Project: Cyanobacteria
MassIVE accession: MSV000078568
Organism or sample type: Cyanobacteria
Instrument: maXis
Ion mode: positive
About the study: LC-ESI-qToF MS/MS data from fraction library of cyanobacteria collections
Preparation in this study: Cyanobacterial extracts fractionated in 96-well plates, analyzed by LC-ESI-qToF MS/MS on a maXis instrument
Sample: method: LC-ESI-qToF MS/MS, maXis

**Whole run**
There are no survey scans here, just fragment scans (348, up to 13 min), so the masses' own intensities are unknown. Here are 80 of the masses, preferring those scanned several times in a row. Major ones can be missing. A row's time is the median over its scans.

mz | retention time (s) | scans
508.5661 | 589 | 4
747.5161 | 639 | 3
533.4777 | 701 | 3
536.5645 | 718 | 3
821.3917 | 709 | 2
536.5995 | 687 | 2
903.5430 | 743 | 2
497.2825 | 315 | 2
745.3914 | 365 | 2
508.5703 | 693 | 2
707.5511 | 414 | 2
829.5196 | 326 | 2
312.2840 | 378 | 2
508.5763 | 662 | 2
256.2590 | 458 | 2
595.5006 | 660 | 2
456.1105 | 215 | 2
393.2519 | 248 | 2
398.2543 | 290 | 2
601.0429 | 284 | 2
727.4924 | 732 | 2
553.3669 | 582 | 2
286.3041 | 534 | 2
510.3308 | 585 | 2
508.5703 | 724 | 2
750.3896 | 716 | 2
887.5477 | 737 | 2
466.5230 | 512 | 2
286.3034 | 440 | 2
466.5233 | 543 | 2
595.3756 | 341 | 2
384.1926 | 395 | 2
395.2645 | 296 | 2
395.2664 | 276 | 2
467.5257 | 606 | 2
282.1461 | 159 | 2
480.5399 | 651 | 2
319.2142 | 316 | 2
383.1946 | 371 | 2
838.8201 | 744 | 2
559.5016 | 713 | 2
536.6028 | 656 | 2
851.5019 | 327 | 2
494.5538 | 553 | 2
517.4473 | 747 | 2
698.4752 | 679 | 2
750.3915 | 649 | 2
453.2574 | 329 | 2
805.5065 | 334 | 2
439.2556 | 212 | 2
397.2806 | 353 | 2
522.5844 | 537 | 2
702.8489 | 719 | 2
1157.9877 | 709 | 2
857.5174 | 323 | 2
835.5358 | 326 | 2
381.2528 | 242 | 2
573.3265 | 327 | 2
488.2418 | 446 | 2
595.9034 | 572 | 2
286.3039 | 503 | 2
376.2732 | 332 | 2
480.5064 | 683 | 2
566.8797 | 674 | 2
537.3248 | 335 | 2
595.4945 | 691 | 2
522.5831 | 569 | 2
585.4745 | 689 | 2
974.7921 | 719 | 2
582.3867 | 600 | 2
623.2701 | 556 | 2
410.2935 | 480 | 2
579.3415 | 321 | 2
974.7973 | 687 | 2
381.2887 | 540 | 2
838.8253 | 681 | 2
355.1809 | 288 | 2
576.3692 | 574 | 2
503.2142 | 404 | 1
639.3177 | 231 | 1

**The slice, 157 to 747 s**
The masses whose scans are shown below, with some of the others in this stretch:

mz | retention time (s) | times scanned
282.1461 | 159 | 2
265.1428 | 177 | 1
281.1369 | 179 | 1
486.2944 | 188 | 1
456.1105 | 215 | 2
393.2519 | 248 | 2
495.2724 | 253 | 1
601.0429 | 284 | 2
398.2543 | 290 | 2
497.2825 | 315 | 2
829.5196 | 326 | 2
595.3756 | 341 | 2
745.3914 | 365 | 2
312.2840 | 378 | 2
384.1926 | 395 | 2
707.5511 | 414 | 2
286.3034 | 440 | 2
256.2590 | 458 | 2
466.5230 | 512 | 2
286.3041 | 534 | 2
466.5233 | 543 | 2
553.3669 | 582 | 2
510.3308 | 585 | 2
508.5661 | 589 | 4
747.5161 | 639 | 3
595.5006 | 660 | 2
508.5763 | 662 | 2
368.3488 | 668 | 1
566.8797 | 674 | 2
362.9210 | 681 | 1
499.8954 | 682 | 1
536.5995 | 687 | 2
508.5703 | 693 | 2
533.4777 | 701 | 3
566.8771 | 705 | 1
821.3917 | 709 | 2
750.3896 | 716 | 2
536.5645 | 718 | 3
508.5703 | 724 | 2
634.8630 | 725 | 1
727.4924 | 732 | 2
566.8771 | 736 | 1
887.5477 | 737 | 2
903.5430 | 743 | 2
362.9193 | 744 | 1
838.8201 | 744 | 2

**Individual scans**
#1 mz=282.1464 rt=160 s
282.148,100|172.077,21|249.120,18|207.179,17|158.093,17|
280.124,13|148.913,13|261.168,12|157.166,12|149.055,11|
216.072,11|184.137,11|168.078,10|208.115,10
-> Tentative composition C18H20NO2+. A better scan would help confirm this. Some main peaks are unassigned, so the spectrum may be mixed.

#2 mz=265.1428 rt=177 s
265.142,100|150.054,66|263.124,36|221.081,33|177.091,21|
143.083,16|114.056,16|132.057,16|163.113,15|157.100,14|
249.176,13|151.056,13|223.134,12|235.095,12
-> Tentative composition C15H21O4+. A better scan would help confirm this.

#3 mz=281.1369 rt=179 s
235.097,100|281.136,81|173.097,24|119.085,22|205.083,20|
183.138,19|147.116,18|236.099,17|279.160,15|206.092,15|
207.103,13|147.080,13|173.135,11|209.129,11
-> Tentative composition C15H21O5+.
Peak assignments: 119.085 = C9H11+; 147.080 = C10H11O+; 147.116 = C11H15+; 173.097 = C12H13O+; 183.138 = C11H19O2+ (loss of C4H2O3); 207.103 = C12H15O3+ (loss of C3H6O2); 235.097 = C13H15O4+ (loss of C2H6O); 281.136 = precursor

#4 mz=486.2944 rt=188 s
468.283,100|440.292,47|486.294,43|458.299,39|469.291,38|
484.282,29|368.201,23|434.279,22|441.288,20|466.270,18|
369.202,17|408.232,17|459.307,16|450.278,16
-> Tentative composition C27H40N3O5+.
Peak assignments: 368.201 = C26H26NO+; 369.202 = C23H29O4+; 408.232 = C24H30N3O3+; 440.292 = C26H38N3O3+ (loss of CH2O2); 450.278 = C27H36N3O3+ (loss of 2 H2O); 458.299 = C26H40N3O4+ (loss of CO); 468.283 = C27H38N3O4+ (loss of H2O); 486.294 = precursor

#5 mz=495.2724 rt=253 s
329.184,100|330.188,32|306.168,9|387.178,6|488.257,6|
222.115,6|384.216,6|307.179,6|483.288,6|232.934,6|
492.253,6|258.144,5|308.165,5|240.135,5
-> Tentative composition C30H39O6+. A better scan would help confirm this.

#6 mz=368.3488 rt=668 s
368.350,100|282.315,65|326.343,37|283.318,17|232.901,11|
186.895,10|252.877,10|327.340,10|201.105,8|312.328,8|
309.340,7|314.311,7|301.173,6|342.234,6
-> Tentative composition C23H46NO2+.
Peak assignments: 282.315 = C19H40N+ (loss of C4H6O2); 312.328 = C20H42NO+ (loss of C3H4O); 326.343 = C21H44NO+ (loss of C2H2O); 368.350 = precursor

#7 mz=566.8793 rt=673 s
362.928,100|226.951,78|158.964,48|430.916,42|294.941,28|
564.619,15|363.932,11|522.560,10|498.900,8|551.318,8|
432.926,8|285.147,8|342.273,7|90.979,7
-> Likely inorganic or metal-containing ion.

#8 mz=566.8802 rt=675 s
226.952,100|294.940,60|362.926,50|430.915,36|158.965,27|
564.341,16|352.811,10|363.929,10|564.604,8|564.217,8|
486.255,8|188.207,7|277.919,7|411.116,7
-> Likely inorganic or metal-containing ion.

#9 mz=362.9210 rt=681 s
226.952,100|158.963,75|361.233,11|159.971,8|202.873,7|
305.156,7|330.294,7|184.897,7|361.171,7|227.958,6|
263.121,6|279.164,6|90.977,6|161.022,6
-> Likely inorganic or metal-containing ion.

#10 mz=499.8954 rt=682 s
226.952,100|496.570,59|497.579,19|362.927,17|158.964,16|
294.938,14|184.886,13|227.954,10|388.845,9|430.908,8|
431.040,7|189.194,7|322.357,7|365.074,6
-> Likely inorganic or metal-containing ion.

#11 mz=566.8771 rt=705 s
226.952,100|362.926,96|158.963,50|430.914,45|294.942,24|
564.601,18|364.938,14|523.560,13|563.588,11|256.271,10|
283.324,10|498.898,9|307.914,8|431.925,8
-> Likely inorganic or metal-containing ion. A better scan would help confirm this.

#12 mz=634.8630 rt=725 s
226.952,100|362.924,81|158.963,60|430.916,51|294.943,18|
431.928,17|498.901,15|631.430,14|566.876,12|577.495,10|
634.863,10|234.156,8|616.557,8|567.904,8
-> Likely inorganic or metal-containing ion.

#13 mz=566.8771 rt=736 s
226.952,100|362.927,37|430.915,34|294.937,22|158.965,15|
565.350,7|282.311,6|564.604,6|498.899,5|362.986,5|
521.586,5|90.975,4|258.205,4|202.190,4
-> Likely inorganic or metal-containing ion.

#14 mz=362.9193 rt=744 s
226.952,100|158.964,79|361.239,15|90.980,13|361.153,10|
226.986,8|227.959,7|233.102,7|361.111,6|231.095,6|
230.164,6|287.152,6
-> Likely inorganic or metal-containing ion.

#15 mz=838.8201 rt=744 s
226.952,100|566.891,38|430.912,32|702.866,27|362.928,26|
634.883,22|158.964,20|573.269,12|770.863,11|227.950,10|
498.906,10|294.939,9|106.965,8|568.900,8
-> Probably not a sample metabolite as such: salt cluster ion, C9H11N2O25Na11K+. A better scan would help confirm this.

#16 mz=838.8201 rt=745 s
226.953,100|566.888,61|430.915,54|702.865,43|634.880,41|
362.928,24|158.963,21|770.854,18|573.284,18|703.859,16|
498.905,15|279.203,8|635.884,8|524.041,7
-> Probably not a sample metabolite as such: salt cluster ion, C9H11N2O25Na11K+. A better scan would help confirm this.

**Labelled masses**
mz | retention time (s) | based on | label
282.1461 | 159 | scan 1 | tentatively C18H20NO2+ (the spectrum may be mixed)
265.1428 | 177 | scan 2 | tentatively C15H21O4+
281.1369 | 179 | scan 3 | tentatively C15H21O5+
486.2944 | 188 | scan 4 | tentatively C27H40N3O5+
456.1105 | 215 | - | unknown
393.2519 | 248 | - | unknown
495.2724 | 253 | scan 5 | tentatively C30H39O6+
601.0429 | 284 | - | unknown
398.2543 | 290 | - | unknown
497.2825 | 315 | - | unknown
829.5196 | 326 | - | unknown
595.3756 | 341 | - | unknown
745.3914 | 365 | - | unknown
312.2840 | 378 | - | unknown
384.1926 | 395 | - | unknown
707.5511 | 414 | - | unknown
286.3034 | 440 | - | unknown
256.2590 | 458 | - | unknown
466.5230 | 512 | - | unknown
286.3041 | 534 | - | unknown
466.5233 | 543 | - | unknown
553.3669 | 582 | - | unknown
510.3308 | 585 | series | likely a PEG-type polymer or detergent, one of a series with steps of C2H4O
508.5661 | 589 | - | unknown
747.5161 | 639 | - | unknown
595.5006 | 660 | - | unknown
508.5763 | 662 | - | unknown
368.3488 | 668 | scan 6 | tentatively C23H46NO2+
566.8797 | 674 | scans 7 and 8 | probably an inorganic or metal-containing ion
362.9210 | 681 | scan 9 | probably an inorganic or metal-containing ion
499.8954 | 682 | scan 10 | probably an inorganic or metal-containing ion
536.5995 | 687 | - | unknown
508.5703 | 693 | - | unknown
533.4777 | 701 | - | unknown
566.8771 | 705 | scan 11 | probably an inorganic or metal-containing ion
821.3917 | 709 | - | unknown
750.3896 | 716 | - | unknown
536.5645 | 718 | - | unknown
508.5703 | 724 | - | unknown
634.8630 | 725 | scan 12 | probably an inorganic or metal-containing ion
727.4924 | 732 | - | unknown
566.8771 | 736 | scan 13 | probably an inorganic or metal-containing ion
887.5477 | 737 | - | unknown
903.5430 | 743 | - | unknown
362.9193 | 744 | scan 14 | probably an inorganic or metal-containing ion
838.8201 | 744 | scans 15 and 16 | probably a salt cluster ion